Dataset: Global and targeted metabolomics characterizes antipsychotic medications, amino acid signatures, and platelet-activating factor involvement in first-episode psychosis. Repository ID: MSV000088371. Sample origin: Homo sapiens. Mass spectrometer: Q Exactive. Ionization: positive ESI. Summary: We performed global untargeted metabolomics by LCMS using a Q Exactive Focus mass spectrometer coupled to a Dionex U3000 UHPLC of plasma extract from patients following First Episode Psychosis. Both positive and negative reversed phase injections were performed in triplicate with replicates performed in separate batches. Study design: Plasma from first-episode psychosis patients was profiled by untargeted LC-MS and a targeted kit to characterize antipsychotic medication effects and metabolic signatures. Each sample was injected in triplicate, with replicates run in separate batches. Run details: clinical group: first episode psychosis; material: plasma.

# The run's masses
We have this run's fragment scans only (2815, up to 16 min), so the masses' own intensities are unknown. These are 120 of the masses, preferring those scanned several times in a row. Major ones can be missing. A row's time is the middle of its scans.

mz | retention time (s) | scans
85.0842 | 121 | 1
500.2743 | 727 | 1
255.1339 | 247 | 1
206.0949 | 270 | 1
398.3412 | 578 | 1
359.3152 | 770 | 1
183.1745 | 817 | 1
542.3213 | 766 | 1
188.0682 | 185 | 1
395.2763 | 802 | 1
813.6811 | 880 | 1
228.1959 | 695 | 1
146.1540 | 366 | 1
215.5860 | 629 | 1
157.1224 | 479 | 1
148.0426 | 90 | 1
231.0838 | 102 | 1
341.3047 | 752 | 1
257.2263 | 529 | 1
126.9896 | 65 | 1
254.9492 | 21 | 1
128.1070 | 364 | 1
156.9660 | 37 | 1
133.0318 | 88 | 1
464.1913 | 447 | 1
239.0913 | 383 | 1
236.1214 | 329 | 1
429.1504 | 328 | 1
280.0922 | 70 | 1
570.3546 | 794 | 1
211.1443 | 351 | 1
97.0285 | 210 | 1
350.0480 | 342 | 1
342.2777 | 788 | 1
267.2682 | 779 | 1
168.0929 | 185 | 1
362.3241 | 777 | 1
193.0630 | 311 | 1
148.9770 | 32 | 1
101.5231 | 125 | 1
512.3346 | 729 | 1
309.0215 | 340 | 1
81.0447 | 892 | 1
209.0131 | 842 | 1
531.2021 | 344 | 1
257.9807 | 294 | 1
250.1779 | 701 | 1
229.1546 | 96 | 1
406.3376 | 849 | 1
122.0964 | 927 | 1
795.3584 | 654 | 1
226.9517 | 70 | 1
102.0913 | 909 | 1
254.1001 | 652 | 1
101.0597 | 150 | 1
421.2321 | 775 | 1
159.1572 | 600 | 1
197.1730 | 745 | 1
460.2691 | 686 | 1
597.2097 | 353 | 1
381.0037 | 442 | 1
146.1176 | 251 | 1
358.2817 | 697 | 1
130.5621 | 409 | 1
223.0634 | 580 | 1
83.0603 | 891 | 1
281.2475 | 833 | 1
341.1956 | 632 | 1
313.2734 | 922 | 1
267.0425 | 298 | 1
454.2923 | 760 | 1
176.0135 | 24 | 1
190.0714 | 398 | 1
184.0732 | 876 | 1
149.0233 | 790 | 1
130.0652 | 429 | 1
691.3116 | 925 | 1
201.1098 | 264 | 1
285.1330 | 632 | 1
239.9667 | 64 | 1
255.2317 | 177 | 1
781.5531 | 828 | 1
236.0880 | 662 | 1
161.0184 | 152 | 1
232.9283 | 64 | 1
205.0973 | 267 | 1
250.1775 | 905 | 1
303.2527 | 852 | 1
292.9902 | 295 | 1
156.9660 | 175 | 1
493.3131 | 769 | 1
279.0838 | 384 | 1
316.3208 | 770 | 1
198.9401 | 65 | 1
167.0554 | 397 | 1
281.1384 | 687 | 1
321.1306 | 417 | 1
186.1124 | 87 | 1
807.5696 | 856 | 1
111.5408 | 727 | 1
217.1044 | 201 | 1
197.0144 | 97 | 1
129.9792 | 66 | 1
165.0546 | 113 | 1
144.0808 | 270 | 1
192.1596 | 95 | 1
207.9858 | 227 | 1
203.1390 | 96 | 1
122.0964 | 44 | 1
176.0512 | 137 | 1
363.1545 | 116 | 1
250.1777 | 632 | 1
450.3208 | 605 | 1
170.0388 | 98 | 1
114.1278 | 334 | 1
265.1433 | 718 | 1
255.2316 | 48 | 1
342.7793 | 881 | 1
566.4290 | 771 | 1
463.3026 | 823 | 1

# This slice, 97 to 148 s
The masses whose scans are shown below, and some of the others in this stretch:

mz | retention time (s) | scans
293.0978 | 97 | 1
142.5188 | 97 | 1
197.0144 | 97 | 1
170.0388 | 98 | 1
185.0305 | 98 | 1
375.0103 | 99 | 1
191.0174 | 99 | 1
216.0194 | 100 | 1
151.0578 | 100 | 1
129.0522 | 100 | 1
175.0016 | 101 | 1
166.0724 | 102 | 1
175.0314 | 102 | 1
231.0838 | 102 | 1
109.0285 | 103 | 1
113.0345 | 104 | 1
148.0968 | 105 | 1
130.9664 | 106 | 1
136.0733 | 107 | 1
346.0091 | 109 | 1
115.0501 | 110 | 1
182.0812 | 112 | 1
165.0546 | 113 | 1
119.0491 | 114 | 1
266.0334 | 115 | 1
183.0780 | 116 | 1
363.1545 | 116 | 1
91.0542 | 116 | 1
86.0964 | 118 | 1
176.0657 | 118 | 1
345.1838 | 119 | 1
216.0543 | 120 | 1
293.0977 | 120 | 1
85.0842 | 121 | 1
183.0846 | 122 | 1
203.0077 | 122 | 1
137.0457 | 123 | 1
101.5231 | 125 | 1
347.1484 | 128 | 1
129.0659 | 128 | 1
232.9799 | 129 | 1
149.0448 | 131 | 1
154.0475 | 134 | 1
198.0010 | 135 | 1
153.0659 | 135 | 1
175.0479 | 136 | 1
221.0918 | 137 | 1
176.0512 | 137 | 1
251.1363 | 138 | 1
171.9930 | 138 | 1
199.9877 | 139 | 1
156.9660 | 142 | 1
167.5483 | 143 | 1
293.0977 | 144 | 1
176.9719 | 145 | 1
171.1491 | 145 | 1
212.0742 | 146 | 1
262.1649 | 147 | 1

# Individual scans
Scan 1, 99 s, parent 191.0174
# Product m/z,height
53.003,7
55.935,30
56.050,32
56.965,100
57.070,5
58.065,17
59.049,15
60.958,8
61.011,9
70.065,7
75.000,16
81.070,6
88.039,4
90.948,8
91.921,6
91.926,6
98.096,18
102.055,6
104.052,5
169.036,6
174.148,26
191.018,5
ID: The ion is C5H4N4NaO3+. Another ion of the same compound would help confirm this. Much of the strong signal is not assigned to this ion.

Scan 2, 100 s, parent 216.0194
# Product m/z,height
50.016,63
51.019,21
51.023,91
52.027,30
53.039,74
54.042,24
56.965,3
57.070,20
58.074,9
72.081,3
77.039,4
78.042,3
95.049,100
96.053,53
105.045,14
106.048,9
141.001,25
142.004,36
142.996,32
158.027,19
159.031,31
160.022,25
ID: Small ions: 53.039 C4H5+, 51.023 C4H3+. Formula: undetermined. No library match.

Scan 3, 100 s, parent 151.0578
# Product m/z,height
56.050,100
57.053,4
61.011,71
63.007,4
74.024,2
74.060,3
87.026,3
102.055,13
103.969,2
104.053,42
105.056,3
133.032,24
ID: Small ions: 56.050 C3H6N+. Formula: undetermined. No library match.

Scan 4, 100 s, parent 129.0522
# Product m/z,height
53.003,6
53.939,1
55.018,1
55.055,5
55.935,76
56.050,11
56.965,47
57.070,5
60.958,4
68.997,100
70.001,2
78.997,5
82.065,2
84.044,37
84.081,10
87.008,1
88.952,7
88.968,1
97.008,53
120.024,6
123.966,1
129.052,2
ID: Best ion formula, uncertain: C4H10NaO3+. Much of the strong signal is not assigned to this ion.

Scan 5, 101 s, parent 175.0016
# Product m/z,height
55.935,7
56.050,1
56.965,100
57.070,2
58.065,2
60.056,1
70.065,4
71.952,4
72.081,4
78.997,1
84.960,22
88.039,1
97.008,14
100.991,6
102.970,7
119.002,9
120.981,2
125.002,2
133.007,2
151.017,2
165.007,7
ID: Best ion formula, uncertain: C5H4KN4O+. Another ion of the same compound would help confirm this. Much of the strong signal is not assigned to this ion.

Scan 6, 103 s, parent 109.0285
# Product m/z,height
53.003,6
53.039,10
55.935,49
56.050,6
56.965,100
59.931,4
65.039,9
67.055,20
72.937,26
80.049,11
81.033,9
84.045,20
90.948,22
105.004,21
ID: Best ion formula, uncertain: C6H5O2+. This spectrum alone may not be enough to confirm it. Much of the strong signal is not assigned to this ion.

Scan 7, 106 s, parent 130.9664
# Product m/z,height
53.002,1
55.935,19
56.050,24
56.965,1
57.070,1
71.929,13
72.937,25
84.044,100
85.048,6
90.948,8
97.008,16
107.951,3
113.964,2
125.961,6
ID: Reads as iron adduct ion (FeC2H5NO2+).

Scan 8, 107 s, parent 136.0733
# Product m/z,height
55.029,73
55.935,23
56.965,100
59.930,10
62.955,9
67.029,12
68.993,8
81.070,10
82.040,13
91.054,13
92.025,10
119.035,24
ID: The ion is C6H11NNaO+. Another ion of the same compound would help confirm this. Much of the strong signal is not assigned to this ion.

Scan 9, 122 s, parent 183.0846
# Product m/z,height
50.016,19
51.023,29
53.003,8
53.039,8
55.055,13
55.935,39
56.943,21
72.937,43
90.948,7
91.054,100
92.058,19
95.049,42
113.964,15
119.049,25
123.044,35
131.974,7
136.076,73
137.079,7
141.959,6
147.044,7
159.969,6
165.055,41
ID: Best structure, with high confidence: Tyrosine, NC(Cc1ccc(O)cc1)C(=O)O (C9H11NO3, [M+H]+). Likely class: Carboxylic acids and derivatives. What was isolated is the M+1 isotope of that ion.

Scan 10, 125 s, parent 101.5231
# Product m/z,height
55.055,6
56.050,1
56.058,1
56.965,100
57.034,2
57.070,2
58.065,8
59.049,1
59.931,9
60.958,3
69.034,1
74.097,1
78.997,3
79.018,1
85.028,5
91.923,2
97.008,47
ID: Formula: undetermined. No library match.

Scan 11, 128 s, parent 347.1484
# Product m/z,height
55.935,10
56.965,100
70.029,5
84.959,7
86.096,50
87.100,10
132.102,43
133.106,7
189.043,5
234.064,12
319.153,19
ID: Mass differences fit CO to 319.153. Small ions: 132.102 C6H14NO2+, 86.096 C5H12N+. Formula: undetermined. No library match.

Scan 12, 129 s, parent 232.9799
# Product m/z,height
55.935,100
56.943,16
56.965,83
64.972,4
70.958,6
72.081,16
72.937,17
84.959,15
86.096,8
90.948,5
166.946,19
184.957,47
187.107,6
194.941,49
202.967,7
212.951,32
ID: Reads as inorganic or metal-containing ion.

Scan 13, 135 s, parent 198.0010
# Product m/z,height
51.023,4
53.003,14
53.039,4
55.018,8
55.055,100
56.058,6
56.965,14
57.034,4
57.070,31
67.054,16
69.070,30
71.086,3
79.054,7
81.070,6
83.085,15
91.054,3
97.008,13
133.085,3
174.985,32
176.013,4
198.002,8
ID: Formula: undetermined. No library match.

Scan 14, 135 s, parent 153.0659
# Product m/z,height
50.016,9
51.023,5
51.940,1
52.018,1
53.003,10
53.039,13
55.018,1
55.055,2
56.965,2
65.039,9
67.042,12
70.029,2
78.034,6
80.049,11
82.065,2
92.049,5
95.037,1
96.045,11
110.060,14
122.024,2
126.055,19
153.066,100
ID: Best structure, with high confidence: N1-Methyl-2-pyridone-5-carboxamide, Cn1cc(C(N)=O)ccc1=O (C7H8N2O2, [M+H]+). Likely class: Pyridines and derivatives.
Chance of each structure for C7H8N2O2 [M+H]+: N1-Methyl-2-pyridone-5-carboxamide, Cn1cc(C(N)=O)ccc1=O, p=0.92; other, p=0.08
Fragment ions: 50.016 = C4H2+•; 51.023 = C4H3+; 53.003 = C3HO+; 53.039 = C4H5+; 55.018 = C3H3O+ (loss of C4H6N2O); 55.055 = C4H7+ (loss of C3H2N2O2); 65.039 = C5H5+ (loss of C2H4N2O2); 70.029 = C3H4NO+ (loss of C4H5NO); 78.034 = C5H4N+ (loss of C2H5NO2); 80.049 = C5H6N+ (loss of C2H3NO2); 82.065 = C5H8N+ (loss of C2HNO2); 92.049 = C6H6N+ (loss of CH3NO2); 96.045 = C5H6NO+ (loss of C2H3NO); 110.060 = C6H8NO+ (loss of HNCO); 122.024 = C6H4NO2+ (loss of CH5N); 126.055 = C6H8NO2+ (loss of HCN); 153.066 = precursor

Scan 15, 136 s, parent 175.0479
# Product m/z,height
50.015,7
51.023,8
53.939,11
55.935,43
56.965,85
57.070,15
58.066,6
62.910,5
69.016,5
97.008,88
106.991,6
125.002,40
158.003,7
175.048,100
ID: Comes out with scan 14, and together they fit one molecule, C7H8N2O2, as [M+H]+ there and [M+Na]+ here. So this ion is probably C7H8N2NaO2+.

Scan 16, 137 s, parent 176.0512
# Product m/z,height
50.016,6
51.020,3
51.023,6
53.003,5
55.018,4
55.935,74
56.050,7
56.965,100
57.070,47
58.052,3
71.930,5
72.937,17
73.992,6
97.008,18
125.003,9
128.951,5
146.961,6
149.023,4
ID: Small ions: 51.023 C4H3+. Formula: undetermined. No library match.

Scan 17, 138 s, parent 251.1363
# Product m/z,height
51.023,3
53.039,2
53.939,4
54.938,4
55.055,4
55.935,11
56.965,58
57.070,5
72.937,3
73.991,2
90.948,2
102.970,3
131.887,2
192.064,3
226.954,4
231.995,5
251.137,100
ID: The ion is C11H20N2NaO3+. Another ion of the same compound would help confirm this.

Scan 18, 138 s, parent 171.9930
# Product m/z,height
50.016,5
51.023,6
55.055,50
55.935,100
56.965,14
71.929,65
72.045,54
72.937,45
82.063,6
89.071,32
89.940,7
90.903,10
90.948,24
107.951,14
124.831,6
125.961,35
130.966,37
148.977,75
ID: Reads as inorganic or metal-containing ion.

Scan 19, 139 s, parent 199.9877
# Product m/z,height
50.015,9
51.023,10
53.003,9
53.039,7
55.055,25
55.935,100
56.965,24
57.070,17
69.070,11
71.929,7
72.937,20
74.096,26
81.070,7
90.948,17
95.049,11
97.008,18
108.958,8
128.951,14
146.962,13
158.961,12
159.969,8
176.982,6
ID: Reads as iron adduct ion (FeC5H8N2O3+).

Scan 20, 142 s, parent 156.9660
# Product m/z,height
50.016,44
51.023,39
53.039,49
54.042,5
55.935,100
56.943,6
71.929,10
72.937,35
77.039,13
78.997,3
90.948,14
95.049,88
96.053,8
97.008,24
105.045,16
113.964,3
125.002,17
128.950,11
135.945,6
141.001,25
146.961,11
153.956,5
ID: Formula: undetermined. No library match.

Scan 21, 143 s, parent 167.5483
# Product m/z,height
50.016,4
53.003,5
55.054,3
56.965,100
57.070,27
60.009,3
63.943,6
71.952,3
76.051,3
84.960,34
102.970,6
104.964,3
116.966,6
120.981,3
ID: Reads as inorganic or metal-containing ion.

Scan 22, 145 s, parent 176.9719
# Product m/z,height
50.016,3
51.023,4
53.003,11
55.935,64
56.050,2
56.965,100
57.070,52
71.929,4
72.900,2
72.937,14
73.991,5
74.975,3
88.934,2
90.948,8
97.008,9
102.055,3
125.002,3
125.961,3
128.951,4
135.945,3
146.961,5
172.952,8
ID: Reads as inorganic or metal-containing ion.

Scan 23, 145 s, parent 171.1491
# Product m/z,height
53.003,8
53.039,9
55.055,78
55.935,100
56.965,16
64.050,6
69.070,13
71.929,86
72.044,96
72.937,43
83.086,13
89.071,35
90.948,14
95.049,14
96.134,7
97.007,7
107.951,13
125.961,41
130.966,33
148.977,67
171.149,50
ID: The ion is C9H19N2O+. This scan alone may not settle the call. Much of the strong signal is not assigned to this ion.

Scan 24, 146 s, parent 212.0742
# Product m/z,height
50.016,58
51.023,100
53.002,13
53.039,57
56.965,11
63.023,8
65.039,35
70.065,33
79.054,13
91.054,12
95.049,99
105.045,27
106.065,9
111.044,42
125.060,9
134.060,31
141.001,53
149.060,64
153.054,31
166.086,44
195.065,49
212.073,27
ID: Best ion formula, uncertain: C10H14NO2S+. Likely class: Benzene and substituted derivatives.
Chance of each structure for C10H13NO2S [M+H]+: 1-(benzenesulfonyl)pyrrolidine, O=S(=O)(c1ccccc1)N1CCCC1, p=0.26; other, p=0.74
Fragment ions: 50.016 = C4H2+•; 51.023 = C4H3+; 53.002 = C3HO+; 53.039 = C4H5+; 63.023 = C5H3+; 65.039 = C5H5+; 70.065 = C4H8N+; 79.054 = C6H7+; 91.054 = C7H7+; 95.049 = C6H7O+; 106.065 = C7H8N+; 111.044 = C6H7O2+; 125.060 = C7H9O2+ (loss of C3H5NS); 134.060 = C8H8NO+ (loss of C2H6OS); 141.001 = C6H5O2S+ (loss of C4H9N); 149.060 = C9H9O2+ (loss of CH5NS); 166.086 = C9H12NO2+ (loss of CH2S); 212.073 = precursor

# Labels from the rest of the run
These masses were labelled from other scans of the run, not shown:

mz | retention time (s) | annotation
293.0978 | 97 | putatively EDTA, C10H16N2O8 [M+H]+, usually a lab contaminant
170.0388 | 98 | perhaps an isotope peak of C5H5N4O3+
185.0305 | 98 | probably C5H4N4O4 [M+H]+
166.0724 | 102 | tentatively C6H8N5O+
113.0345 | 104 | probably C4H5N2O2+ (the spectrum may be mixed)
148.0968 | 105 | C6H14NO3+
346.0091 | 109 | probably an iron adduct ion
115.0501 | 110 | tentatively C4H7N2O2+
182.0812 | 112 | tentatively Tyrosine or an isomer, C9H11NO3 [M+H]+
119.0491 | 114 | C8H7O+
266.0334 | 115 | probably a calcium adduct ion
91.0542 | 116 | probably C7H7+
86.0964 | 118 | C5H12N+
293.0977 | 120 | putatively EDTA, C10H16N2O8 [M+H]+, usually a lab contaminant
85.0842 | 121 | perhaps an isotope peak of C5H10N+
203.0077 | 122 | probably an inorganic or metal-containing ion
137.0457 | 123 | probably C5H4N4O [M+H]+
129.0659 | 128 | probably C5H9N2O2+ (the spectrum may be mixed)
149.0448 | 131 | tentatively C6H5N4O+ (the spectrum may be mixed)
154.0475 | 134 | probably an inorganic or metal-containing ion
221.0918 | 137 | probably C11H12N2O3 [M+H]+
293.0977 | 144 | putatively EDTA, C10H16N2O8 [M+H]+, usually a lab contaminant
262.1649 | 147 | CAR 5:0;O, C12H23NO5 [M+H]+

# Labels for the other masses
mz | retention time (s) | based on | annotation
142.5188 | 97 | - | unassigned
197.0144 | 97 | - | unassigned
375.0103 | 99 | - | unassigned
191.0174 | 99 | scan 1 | probably C5H4N4NaO3+ (the spectrum may be mixed)
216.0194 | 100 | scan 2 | unassigned
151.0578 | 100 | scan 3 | unassigned
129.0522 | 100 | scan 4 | tentatively C4H10NaO3+ (the spectrum may be mixed)
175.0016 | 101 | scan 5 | tentatively C5H4KN4O+ (the spectrum may be mixed)
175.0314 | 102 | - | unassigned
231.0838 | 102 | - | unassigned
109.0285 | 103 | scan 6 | tentatively C6H5O2+ (the spectrum may be mixed)
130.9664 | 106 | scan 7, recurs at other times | probably an iron adduct ion (perhaps background, or a peak's tail)
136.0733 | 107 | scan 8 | probably C6H11NNaO+ (the spectrum may be mixed)
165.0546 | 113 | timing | probably [M+H-NH3]+ of the molecule that gives 182.0812 (tentatively Tyrosine or an isomer)
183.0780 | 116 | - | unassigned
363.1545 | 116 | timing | probably [2M+H]+ of the molecule that gives 182.0812 (tentatively Tyrosine or an isomer)
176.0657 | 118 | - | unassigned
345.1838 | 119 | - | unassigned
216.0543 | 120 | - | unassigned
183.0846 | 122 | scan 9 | perhaps an isotope peak of C9H12NO3+
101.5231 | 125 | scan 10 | unassigned
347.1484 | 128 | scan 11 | unassigned
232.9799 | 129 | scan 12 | probably an inorganic or metal-containing ion
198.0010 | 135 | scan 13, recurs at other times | unassigned (perhaps background, or a peak's tail)
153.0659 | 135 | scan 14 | N1-Methyl-2-pyridone-5-carboxamide, C7H8N2O2 [M+H]+
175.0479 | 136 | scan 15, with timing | probably [M+Na]+ of the molecule that gives 153.0659 (N1-Methyl-2-pyridone-5-carboxamide)
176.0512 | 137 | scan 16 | unassigned
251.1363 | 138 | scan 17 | probably C11H20N2NaO3+
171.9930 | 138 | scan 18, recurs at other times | probably an inorganic or metal-containing ion (perhaps background, or a peak's tail)
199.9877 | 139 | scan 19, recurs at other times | probably an iron adduct ion (perhaps background, or a peak's tail)
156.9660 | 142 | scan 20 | unassigned
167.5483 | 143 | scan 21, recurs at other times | probably an inorganic or metal-containing ion (perhaps background, or a peak's tail)
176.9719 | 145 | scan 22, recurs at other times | probably an inorganic or metal-containing ion (perhaps background, or a peak's tail)
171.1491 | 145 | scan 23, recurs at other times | probably C9H19N2O+ (the spectrum may be mixed) (perhaps background, or a peak's tail)
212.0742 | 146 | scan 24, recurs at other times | tentatively C10H14NO2S+ (perhaps background, or a peak's tail)

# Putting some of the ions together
- At 112 s, 3 masses probably come from one molecule, tentatively Tyrosine or an isomer (C9H11NO3): 182.0812 [M+H]+, 363.1545 [2M+H]+ and 165.0546 [M+H-NH3]+.
- At 135 s, 2 masses probably come from one molecule, N1-Methyl-2-pyridone-5-carboxamide (C7H8N2O2): 153.0659 [M+H]+ and 175.0479 [M+Na]+.